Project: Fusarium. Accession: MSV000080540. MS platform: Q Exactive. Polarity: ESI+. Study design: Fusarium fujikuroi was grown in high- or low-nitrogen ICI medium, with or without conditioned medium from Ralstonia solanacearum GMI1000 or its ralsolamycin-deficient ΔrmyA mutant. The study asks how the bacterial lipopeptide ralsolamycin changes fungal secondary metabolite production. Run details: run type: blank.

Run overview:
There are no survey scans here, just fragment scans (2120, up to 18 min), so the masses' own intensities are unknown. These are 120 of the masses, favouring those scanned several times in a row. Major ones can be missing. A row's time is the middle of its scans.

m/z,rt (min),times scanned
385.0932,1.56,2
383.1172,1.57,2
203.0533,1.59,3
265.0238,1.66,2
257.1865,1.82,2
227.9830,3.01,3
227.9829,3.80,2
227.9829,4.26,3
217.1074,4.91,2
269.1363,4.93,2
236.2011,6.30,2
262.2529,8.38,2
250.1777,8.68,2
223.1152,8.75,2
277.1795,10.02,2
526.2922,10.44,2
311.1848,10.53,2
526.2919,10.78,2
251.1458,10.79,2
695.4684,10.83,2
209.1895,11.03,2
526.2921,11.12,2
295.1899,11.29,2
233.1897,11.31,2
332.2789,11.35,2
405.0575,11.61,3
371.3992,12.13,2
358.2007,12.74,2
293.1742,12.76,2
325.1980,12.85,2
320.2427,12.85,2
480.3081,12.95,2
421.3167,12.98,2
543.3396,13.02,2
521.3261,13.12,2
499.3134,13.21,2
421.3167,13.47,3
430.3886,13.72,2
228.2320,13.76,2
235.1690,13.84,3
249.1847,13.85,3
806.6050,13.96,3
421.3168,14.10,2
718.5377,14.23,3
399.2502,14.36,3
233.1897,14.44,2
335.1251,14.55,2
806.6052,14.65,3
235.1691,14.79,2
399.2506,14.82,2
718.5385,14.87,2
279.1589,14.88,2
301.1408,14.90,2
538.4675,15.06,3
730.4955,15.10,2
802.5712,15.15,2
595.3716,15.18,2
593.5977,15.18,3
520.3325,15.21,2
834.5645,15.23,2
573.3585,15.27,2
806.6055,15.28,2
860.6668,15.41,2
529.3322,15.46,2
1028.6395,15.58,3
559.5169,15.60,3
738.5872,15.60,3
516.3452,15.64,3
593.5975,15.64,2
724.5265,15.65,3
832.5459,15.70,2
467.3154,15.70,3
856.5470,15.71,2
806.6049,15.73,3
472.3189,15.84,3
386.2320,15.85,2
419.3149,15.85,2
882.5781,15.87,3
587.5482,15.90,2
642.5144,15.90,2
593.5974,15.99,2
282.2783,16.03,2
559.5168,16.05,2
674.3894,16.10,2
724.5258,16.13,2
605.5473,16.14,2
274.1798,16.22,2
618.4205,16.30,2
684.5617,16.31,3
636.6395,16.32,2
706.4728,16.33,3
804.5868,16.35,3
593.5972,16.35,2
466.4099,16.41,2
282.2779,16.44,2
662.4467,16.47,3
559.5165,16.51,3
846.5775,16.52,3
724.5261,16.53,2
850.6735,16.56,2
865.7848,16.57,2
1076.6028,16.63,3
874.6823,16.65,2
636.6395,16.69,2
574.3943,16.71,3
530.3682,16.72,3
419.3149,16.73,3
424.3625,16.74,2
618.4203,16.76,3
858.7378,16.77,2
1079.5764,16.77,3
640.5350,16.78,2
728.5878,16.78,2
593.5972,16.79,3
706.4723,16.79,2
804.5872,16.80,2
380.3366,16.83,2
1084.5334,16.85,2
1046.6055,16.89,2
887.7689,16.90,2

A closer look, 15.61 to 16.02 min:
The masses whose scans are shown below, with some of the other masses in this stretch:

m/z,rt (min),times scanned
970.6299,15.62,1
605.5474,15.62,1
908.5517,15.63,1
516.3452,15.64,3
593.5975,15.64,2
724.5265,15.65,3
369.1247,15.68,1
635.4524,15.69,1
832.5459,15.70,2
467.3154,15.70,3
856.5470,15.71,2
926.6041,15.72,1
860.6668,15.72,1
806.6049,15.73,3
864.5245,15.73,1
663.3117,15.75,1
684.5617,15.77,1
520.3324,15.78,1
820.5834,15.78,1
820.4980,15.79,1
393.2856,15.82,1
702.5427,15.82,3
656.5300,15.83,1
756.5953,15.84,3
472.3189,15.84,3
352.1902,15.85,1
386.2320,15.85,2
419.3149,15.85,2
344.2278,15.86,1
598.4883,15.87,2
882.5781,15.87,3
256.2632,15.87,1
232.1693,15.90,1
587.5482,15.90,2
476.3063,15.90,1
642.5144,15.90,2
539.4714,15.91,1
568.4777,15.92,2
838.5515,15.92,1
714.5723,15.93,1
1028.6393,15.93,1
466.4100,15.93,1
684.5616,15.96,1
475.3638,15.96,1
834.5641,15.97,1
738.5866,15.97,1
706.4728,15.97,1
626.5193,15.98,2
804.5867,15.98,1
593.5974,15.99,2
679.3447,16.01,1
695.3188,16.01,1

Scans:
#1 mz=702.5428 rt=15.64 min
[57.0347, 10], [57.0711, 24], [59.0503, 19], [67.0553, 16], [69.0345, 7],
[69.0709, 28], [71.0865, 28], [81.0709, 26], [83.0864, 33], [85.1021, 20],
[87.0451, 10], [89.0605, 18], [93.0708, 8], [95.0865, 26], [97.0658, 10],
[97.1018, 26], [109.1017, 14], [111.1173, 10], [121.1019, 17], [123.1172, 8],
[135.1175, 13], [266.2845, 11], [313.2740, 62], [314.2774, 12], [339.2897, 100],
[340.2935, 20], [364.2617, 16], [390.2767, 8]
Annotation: Ion formula C39H77NO7P+; adduct and structure open. Class: Glycerophospholipids.
Peak formulas, by exact mass:
  57.0711 = C4H9+
  59.0503 = C3H7O+
  67.0553 = C5H7+
  69.0345 = C4H5O+
  69.0709 = C5H9+
  71.0865 = C5H11+
  81.0709 = C6H9+
  83.0864 = C6H11+
  85.1021 = C6H13+
  87.0451 = C4H7O2+
  93.0708 = C7H9+
  95.0865 = C7H11+
  97.0658 = C6H9O+
  97.1018 = C7H13+
  109.1017 = C8H13+
  111.1173 = C8H15+
  121.1019 = C9H13+
  123.1172 = C9H15+
  135.1175 = C10H15+
  266.2845 = C18H36N+
  313.2740 = C19H37O3+
  339.2897 = C21H39O3+
  364.2617 = C18H39NO4P+
  390.2767 = C20H41NO4P+

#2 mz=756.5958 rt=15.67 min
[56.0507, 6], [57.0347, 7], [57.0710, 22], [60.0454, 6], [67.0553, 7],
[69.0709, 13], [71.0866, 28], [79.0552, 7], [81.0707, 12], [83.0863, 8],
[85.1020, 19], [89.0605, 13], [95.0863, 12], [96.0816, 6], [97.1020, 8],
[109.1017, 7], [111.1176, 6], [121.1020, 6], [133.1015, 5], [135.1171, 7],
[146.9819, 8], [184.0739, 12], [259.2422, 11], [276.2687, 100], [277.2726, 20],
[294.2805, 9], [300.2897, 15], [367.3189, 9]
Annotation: Lipid HexCer 37:2;O3 (C43H81NO9, [M+H]+); chains and positions are not fixed.
Peak formulas, by exact mass:
  56.0507 = C3H6N+
  57.0347 = C3H5O+
  57.0710 = C4H9+
  60.0454 = C2H6NO+
  67.0553 = C5H7+
  69.0709 = C5H9+
  71.0866 = C5H11+
  79.0552 = C6H7+
  81.0707 = C6H9+
  83.0863 = C6H11+
  85.1020 = C6H13+
  95.0863 = C7H11+
  96.0816 = C6H10N+
  97.1020 = C7H13+
  109.1017 = C8H13+
  111.1176 = C8H15+
  121.1020 = C9H13+
  133.1015 = C10H13+
  135.1171 = C10H15+
  259.2422 = C19H31+
  276.2687 = C19H34N+
  294.2805 = C19H36NO+
  300.2897 = C18H38NO2+

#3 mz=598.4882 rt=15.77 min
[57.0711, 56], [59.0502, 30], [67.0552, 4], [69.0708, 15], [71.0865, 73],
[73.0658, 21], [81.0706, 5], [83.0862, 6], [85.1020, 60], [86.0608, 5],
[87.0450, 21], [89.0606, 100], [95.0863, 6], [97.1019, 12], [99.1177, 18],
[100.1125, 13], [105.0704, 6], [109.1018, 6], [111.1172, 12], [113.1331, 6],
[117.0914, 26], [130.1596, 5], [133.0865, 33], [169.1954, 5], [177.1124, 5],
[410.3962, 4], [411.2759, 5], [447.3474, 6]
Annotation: C31H68NO9+; most likely C31H64O9 as [M+NH4]+. No structure assigned. Class: Organooxygen compounds.
Peak formulas, by exact mass:
  57.0711 = C4H9+
  59.0502 = C3H7O+
  67.0552 = C5H7+
  69.0708 = C5H9+
  71.0865 = C5H11+
  73.0658 = C4H9O+
  81.0706 = C6H9+
  83.0862 = C6H11+
  85.1020 = C6H13+
  87.0450 = C4H7O2+
  95.0863 = C7H11+
  97.1019 = C7H13+
  99.1177 = C7H15+
  105.0704 = C8H9+
  109.1018 = C8H13+
  111.1172 = C8H15+
  113.1331 = C8H17+
  117.0914 = C6H13O2+
  169.1954 = C12H25+
Candidates for C31H64O9 [M+NH4]+, with the chance of each:
  CCCCCCCCCCCCOCC(C)OCC(C)OCC(C)OCCOCCOCCOCCOCCO (0.20)
  CCCCCCCCCCCCCCCOCCOCCOCCOCCOCCOCCOCCOCCO (0.12)
  CCCCCCCCCCCCCOCC(C)OCC(C)OCCOCCOCCOCCOCCOCCO (0.06)
  not listed (0.62)

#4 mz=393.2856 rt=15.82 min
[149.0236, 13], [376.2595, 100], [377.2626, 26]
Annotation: Ion formula probably C21H37N4O3+.
Peak formulas, by exact mass:
  149.0236 = C8H5O3+
  376.2595 = C21H34N3O3+ loss of NH3
Candidates for C21H33N3O3 [M+NH4]+, with the chance of each:
  CC(C)(C)C(=O)Nc1cc(NC(=O)C(C)(C)C)cc(NC(=O)C(C)(C)C)c1 (0.25)
  not listed (0.75)

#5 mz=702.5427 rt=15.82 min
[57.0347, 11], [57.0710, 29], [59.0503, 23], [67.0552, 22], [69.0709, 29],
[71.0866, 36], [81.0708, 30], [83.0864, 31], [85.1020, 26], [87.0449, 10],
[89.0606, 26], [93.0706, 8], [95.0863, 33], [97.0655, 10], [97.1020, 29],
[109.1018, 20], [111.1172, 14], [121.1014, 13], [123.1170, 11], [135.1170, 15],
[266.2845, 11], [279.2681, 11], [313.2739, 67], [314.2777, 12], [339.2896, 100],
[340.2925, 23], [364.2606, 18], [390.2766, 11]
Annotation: Ion formula C39H77NO7P+; adduct and structure open. Class: Glycerophospholipids.
Peak formulas, by exact mass:
  57.0347 = C3H5O+
  57.0710 = C4H9+
  59.0503 = C3H7O+
  67.0552 = C5H7+
  69.0709 = C5H9+
  71.0866 = C5H11+
  81.0708 = C6H9+
  83.0864 = C6H11+
  85.1020 = C6H13+
  87.0449 = C4H7O2+
  93.0706 = C7H9+
  95.0863 = C7H11+
  97.0655 = C6H9O+
  97.1020 = C7H13+
  109.1018 = C8H13+
  111.1172 = C8H15+
  121.1014 = C9H13+
  123.1170 = C9H15+
  135.1170 = C10H15+
  266.2845 = C18H36N+
  279.2681 = C19H35O+
  313.2739 = C19H37O3+
  339.2896 = C21H39O3+
  364.2606 = C18H39NO4P+
  390.2766 = C20H41NO4P+

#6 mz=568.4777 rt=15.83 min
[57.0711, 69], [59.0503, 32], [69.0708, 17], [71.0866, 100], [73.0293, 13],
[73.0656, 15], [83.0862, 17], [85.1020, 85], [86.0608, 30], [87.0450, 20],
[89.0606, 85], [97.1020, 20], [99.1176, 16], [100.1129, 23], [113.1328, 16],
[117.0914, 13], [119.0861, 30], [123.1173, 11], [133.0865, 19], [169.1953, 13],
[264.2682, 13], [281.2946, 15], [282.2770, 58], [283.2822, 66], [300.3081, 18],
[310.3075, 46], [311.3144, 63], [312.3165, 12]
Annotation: Ion formula C30H66NO8+; adduct and structure open. Class: Organooxygen compounds.
Peak formulas, by exact mass:
  57.0711 = C4H9+
  59.0503 = C3H7O+
  69.0708 = C5H9+
  71.0866 = C5H11+
  73.0293 = C3H5O2+
  73.0656 = C4H9O+
  83.0862 = C6H11+
  85.1020 = C6H13+
  87.0450 = C4H7O2+
  97.1020 = C7H13+
  99.1176 = C7H15+
  113.1328 = C8H17+
  117.0914 = C6H13O2+
  119.0861 = C9H11+
  123.1173 = C9H15+
  169.1953 = C12H25+
  264.2682 = C18H34N+

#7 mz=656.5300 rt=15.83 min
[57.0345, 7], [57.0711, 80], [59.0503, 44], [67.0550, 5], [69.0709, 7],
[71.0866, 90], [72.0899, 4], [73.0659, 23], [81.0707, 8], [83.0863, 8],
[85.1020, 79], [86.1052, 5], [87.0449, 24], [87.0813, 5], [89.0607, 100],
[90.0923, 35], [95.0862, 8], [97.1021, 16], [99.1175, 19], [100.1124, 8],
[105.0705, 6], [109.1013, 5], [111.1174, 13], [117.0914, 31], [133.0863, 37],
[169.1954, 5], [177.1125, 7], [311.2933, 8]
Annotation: Ion formula C34H74NO10+; adduct and structure open. Class: Organooxygen compounds.
Peak formulas, by exact mass:
  57.0345 = C3H5O+
  57.0711 = C4H9+
  59.0503 = C3H7O+
  67.0550 = C5H7+
  69.0709 = C5H9+
  71.0866 = C5H11+
  73.0659 = C4H9O+
  81.0707 = C6H9+
  83.0863 = C6H11+
  85.1020 = C6H13+
  87.0449 = C4H7O2+
  87.0813 = C5H11O+
  95.0862 = C7H11+
  97.1021 = C7H13+
  99.1175 = C7H15+
  105.0705 = C8H9+
  109.1013 = C8H13+
  111.1174 = C8H15+
  117.0914 = C6H13O2+
  169.1954 = C12H25+

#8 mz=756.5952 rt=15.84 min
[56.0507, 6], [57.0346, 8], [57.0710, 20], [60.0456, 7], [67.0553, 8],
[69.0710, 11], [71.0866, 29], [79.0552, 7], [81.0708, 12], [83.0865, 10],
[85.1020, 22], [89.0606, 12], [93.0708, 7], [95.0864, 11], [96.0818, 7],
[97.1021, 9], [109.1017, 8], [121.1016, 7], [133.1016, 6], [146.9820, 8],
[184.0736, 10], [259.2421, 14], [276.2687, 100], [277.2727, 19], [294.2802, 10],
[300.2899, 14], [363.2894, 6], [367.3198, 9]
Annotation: Lipid HexCer 37:2;O3 (C43H81NO9, [M+H]+); chains and positions are not fixed.
Peak formulas, by exact mass:
  57.0346 = C3H5O+
  57.0710 = C4H9+
  60.0456 = C2H6NO+
  67.0553 = C5H7+
  69.0710 = C5H9+
  71.0866 = C5H11+
  79.0552 = C6H7+
  81.0708 = C6H9+
  83.0865 = C6H11+
  85.1020 = C6H13+
  93.0708 = C7H9+
  95.0864 = C7H11+
  96.0818 = C6H10N+
  97.1021 = C7H13+
  109.1017 = C8H13+
  121.1016 = C9H13+
  133.1016 = C10H13+
  259.2421 = C19H31+
  276.2687 = C19H34N+
  294.2802 = C19H36NO+
  300.2899 = C18H38NO2+
  363.2894 = C23H39O3+

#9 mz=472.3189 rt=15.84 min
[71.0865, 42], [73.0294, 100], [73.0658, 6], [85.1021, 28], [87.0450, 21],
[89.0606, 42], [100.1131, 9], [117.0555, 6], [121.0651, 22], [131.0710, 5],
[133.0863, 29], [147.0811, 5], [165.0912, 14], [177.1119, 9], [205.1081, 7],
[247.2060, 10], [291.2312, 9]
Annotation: Small ions: 131.0710 C6H11O3+, 117.0555 C5H9O3+, 100.1131 C6H14N+, 89.0606 C4H9O2+, 87.0450 C4H7O2+, 85.1021 C6H13+, 73.0658 C4H9O+, 73.0294 C3H5O2+, 71.0865 C5H11+. Possible markers: 89.0606 (polyethylene glycol unit). Tentative formulas, best first: C25H47NO5P+, score 0.22. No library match.

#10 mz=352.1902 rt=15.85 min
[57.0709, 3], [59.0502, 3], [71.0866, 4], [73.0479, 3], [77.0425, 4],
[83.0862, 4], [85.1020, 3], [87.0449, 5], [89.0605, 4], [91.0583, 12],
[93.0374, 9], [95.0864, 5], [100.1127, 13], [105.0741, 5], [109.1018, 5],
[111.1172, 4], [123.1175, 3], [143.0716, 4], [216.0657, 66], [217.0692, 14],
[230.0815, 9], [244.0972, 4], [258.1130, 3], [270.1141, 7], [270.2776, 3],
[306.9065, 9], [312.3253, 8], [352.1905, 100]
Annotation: Ion formula C22H26NO3+; adduct and structure open.
Peak formulas, by exact mass:
  57.0709 = C4H9+
  59.0502 = C3H7O+
  71.0866 = C5H11+
  83.0862 = C6H11+
  85.1020 = C6H13+
  87.0449 = C4H7O2+
  95.0864 = C7H11+
  100.1127 = C6H14N+
  109.1018 = C8H13+
  111.1172 = C8H15+
  123.1175 = C9H15+
  143.0716 = C7H11O3+
  216.0657 = C12H10NO3+ loss of C10H16
  230.0815 = C13H12NO3+ loss of C9H14
  244.0972 = C14H14NO3+ loss of C8H12
  258.1130 = C15H16NO3+ loss of C7H10
  270.1141 = C16H16NO3+ loss of C6H10
  352.1905 = precursor

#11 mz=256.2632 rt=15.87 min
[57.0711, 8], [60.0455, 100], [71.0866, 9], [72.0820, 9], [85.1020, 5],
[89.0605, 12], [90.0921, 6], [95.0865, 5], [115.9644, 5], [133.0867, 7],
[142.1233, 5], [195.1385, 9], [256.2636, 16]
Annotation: C16H34NO+; most likely C16H33NO as [M+H]+. No structure assigned.
Peak formulas, by exact mass:
  57.0711 = C4H9+ loss of C12H25NO
  60.0455 = C2H6NO+ loss of C14H28
  71.0866 = C5H11+ loss of C11H23NO
  72.0820 = C4H10N+ loss of C12H24O
  85.1020 = C6H13+ loss of C10H21NO
  90.0921 = C4H12NO+ loss of C12H22
  95.0865 = C7H11+
  142.1233 = C8H16NO+ loss of C8H18
  256.2636 = precursor
Candidates for C16H33NO [M+H]+, with the chance of each:
  N-tetradecylacetamide, CCCCCCCCCCCCCCNC(C)=O (0.16)
  N-tetradecan-2-ylacetamide, CCCCCCCCCCCCC(C)NC(C)=O (0.04)
  not listed (0.80)

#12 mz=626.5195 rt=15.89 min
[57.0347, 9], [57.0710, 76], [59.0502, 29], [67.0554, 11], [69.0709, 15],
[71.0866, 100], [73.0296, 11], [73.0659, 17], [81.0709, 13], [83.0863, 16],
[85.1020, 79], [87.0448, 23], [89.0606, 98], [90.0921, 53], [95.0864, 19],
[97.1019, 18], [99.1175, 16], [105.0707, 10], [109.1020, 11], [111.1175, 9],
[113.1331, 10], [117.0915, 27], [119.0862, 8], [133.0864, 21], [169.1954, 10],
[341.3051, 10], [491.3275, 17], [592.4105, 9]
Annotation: Ion formula C33H72NO9+; adduct and structure open. Class: Organooxygen compounds.
Peak formulas, by exact mass:
  57.0710 = C4H9+
  59.0502 = C3H7O+
  67.0554 = C5H7+
  69.0709 = C5H9+
  71.0866 = C5H11+
  73.0296 = C3H5O2+
  73.0659 = C4H9O+
  81.0709 = C6H9+
  83.0863 = C6H11+
  85.1020 = C6H13+
  87.0448 = C4H7O2+
  95.0864 = C7H11+
  97.1019 = C7H13+
  99.1175 = C7H15+
  105.0707 = C8H9+
  109.1020 = C8H13+
  111.1175 = C8H15+
  113.1331 = C8H17+
  117.0915 = C6H13O2+
  119.0862 = C9H11+
  169.1954 = C12H25+
  341.3051 = C21H41O3+

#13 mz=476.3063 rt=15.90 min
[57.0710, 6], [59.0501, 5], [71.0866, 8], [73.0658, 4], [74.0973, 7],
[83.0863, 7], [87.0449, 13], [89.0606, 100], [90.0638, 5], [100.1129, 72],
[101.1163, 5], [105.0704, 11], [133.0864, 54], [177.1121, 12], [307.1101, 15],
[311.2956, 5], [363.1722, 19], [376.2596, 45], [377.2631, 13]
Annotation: Ion formula C20H46NO11+; adduct and structure open. Class: Organooxygen compounds.
Peak formulas, by exact mass:
  57.0710 = C4H9+
  59.0501 = C3H7O+
  71.0866 = C5H11+
  73.0658 = C4H9O+
  83.0863 = C6H11+
  87.0449 = C4H7O2+
  89.0606 = C4H9O2+
  105.0704 = C8H9+
  133.0864 = C6H13O3+
  177.1121 = C8H17O4+

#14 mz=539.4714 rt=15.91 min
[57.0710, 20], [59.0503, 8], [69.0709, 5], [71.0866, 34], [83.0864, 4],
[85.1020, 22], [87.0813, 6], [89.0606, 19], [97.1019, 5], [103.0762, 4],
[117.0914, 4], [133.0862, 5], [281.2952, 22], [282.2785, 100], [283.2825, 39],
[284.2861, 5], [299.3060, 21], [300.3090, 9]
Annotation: Small ions: 97.1019 C7H13+, 89.0606 C4H9O2+, 87.0813 C5H11O+, 85.1020 C6H13+, 71.0866 C5H11+, 69.0709 C5H9+. Possible markers: 89.0606 (polyethylene glycol unit). Formula: undetermined. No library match.

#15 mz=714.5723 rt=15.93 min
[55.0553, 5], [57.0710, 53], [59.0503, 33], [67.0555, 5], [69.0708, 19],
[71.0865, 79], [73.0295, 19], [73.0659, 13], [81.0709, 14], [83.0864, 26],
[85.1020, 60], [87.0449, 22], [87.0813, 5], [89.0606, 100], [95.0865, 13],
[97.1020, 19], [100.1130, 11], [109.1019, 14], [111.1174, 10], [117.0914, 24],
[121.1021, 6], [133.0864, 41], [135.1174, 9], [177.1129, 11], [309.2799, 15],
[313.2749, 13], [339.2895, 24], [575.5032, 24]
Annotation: C37H80NO11+; most likely C37H76O11 as [M+NH4]+. No structure assigned. Class: Organooxygen compounds.
Peak formulas, by exact mass:
  55.0553 = C4H7+
  57.0710 = C4H9+
  59.0503 = C3H7O+
  69.0708 = C5H9+
  71.0865 = C5H11+
  73.0295 = C3H5O2+
  73.0659 = C4H9O+
  81.0709 = C6H9+
  83.0864 = C6H11+
  85.1020 = C6H13+
  87.0449 = C4H7O2+
  87.0813 = C5H11O+
  95.0865 = C7H11+
  97.1020 = C7H13+
  109.1019 = C8H13+
  111.1174 = C8H15+
  117.0914 = C6H13O2+
  121.1021 = C9H13+
  135.1174 = C10H15+
  309.2799 = C20H37O2+
  313.2749 = C19H37O3+
  339.2895 = C21H39O3+
Candidates for C37H76O11 [M+NH4]+, with the chance of each:
  CCCCCCCCCCCCCCCCCOCCOCCOCCOCCOCCOCCOCCOCCOCCOCCO (0.10)
  not listed (0.90)

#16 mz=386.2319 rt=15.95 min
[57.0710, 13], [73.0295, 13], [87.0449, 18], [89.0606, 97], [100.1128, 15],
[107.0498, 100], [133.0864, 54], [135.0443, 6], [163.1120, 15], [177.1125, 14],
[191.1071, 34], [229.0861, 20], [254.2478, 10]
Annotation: C23H32NO4+; most likely C23H28O4 as [M+NH4]+. No structure assigned. Class: Benzene and substituted derivatives.
Peak formulas, by exact mass:
  57.0710 = C4H9+
  73.0295 = C3H5O2+
  87.0449 = C4H7O2+
  107.0498 = C7H7O+
  135.0443 = C8H7O2+
  163.1120 = C11H15O+
  191.1071 = C12H15O2+ loss of C11H17NO2
  229.0861 = C14H13O3+ loss of C9H19NO
Candidates for C23H28O4 [M+NH4]+, with the chance of each:
  CC(C)(C)c1cc(C=O)cc(Cc2cc(C=O)cc(C(C)(C)C)c2O)c1O (0.10)
  CC(C)(C)c1cc(Cc2cc(C=O)c(O)c(C(C)(C)C)c2)cc(C=O)c1O (0.05)
  not listed (0.85)

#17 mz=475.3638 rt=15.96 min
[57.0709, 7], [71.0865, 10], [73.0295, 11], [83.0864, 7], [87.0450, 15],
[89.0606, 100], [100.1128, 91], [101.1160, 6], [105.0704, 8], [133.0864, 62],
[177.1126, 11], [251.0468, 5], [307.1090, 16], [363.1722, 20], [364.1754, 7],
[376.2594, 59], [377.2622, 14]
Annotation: Small ions: 133.0864 C6H13O3+, 105.0704 C8H9+, 100.1128 C6H14N+, 89.0606 C4H9O2+, 87.0450 C4H7O2+, 83.0864 C6H11+, 73.0295 C3H5O2+, 71.0865 C5H11+, 57.0709 C4H9+. Possible markers: 133.0864 (polyethylene glycol unit), 89.0606 (polyethylene glycol unit). Formula: undetermined. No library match.

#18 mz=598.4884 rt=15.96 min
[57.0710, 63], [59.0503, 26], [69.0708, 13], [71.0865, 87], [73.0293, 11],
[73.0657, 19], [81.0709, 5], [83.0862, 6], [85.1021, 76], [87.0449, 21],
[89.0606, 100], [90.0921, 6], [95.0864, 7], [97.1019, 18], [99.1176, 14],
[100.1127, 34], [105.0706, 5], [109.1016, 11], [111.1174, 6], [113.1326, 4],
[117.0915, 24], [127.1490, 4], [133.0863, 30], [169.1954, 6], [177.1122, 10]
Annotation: Ion formula C31H68NO9+; adduct and structure open. Class: Organooxygen compounds.
Peak formulas, by exact mass:
  57.0710 = C4H9+
  59.0503 = C3H7O+
  69.0708 = C5H9+
  71.0865 = C5H11+
  73.0293 = C3H5O2+
  73.0657 = C4H9O+
  81.0709 = C6H9+
  83.0862 = C6H11+
  85.1021 = C6H13+
  87.0449 = C4H7O2+
  95.0864 = C7H11+
  97.1019 = C7H13+
  99.1176 = C7H15+
  105.0706 = C8H9+
  109.1016 = C8H13+
  111.1174 = C8H15+
  113.1326 = C8H17+
  117.0915 = C6H13O2+
  127.1490 = C9H19+
  169.1954 = C12H25+

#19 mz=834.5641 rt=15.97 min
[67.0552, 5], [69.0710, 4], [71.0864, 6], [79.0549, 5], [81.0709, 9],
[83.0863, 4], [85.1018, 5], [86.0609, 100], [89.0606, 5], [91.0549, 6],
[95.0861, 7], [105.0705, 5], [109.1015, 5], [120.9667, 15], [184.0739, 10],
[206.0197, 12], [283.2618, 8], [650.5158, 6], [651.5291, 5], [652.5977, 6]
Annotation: Small ions: 95.0861 C7H11+, 91.0549 C7H7+, 86.0609 C4H8NO+, 85.1018 C6H13+, 81.0709 C6H9+, 71.0864 C5H11+. Formula: undetermined. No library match.

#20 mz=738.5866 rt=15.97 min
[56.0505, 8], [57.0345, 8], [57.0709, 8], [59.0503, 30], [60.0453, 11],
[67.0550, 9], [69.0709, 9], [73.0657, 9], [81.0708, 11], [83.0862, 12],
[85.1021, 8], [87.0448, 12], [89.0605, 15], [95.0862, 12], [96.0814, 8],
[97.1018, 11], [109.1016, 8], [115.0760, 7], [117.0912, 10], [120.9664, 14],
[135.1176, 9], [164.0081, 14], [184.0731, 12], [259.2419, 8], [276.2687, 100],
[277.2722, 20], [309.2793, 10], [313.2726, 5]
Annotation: Likely the lipid HexCer 37:3;O2 (C43H79NO8, [M+H]+).
Peak formulas, by exact mass:
  56.0505 = C3H6N+
  57.0345 = C3H5O+
  57.0709 = C4H9+
  59.0503 = C3H7O+
  60.0453 = C2H6NO+
  67.0550 = C5H7+
  69.0709 = C5H9+
  73.0657 = C4H9O+
  81.0708 = C6H9+
  83.0862 = C6H11+
  85.1021 = C6H13+
  87.0448 = C4H7O2+
  95.0862 = C7H11+
  96.0814 = C6H10N+
  97.1018 = C7H13+
  109.1016 = C8H13+
  115.0760 = C6H11O2+
  117.0912 = C6H13O2+
  135.1176 = C10H15+
  259.2419 = C19H31+
  276.2687 = C19H34N+
  309.2793 = C20H37O2+

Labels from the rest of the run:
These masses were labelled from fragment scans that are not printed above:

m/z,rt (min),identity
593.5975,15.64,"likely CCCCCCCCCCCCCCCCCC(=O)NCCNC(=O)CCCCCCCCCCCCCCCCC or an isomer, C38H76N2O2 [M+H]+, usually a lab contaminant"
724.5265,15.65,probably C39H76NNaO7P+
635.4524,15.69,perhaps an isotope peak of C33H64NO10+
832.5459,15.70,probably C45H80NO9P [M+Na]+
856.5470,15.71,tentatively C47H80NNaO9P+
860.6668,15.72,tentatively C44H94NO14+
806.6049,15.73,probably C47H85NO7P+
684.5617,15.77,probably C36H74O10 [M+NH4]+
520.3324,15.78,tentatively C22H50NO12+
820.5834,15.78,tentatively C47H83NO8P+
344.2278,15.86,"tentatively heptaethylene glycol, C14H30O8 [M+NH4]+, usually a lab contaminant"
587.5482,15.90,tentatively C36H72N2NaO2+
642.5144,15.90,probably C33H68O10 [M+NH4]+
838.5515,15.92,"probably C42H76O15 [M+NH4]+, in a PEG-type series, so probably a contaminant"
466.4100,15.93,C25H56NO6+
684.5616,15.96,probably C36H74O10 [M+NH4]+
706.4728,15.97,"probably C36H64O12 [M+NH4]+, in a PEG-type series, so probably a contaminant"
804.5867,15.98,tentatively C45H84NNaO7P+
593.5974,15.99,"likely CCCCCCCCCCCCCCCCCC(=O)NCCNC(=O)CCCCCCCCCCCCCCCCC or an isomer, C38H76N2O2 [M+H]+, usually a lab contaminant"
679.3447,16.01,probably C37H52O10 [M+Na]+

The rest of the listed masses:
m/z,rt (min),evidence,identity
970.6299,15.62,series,"likely a PEG-type polymer or detergent, one of a series 44.026 Da apart in neutral mass"
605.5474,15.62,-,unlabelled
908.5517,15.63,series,"likely a PEG-type polymer or detergent, one of a series 44.026 Da apart in neutral mass"
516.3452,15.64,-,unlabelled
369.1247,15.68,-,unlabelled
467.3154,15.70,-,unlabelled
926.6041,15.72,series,"likely a PEG-type polymer or detergent, one of a series 44.026 Da apart in neutral mass"
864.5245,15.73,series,"likely a PEG-type polymer or detergent, one of a series 44.026 Da apart in neutral mass"
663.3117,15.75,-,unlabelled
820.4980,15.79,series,"likely a PEG-type polymer or detergent, one of a series 44.026 Da apart in neutral mass"
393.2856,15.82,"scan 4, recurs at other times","tentatively C21H37N4O3+ (perhaps background, or a peak's tail)"
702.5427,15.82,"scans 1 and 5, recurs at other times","C39H77NO7P+ (perhaps background, or a peak's tail)"
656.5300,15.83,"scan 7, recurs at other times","C34H74NO10+ (perhaps background, or a peak's tail)"
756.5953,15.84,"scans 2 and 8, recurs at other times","HexCer 37:2;O3, C43H81NO9 [M+H]+ (perhaps background, or a peak's tail)"
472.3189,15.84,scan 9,unlabelled
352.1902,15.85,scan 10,C22H26NO3+
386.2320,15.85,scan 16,probably C23H28O4 [M+NH4]+
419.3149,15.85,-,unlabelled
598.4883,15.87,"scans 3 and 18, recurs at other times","probably C31H64O9 [M+NH4]+ (perhaps background, or a peak's tail)"
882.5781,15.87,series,"likely a PEG-type polymer or detergent, one of a series 44.026 Da apart in neutral mass"
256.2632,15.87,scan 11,probably C16H33NO [M+H]+
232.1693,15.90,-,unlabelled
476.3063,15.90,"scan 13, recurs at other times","C20H46NO11+ (perhaps background, or a peak's tail)"
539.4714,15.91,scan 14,unlabelled
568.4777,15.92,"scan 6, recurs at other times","C30H66NO8+ (perhaps background, or a peak's tail)"
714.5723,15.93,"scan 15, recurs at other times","probably C37H76O11 [M+NH4]+ (perhaps background, or a peak's tail)"
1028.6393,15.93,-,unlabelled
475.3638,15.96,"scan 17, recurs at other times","unlabelled (perhaps background, or a peak's tail)"
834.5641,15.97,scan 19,unlabelled
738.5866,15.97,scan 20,"likely HexCer 37:3;O2, C43H79NO8 [M+H]+"
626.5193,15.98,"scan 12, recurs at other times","C33H72NO9+ (perhaps background, or a peak's tail)"
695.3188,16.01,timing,probably [M+K]+ of the molecule that gives 679.3447 (C37H52O10)

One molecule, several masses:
- At 16.01 min, 2 masses probably come from one molecule, C37H52O10: 679.3447 [M+Na]+ and 695.3188 [M+K]+.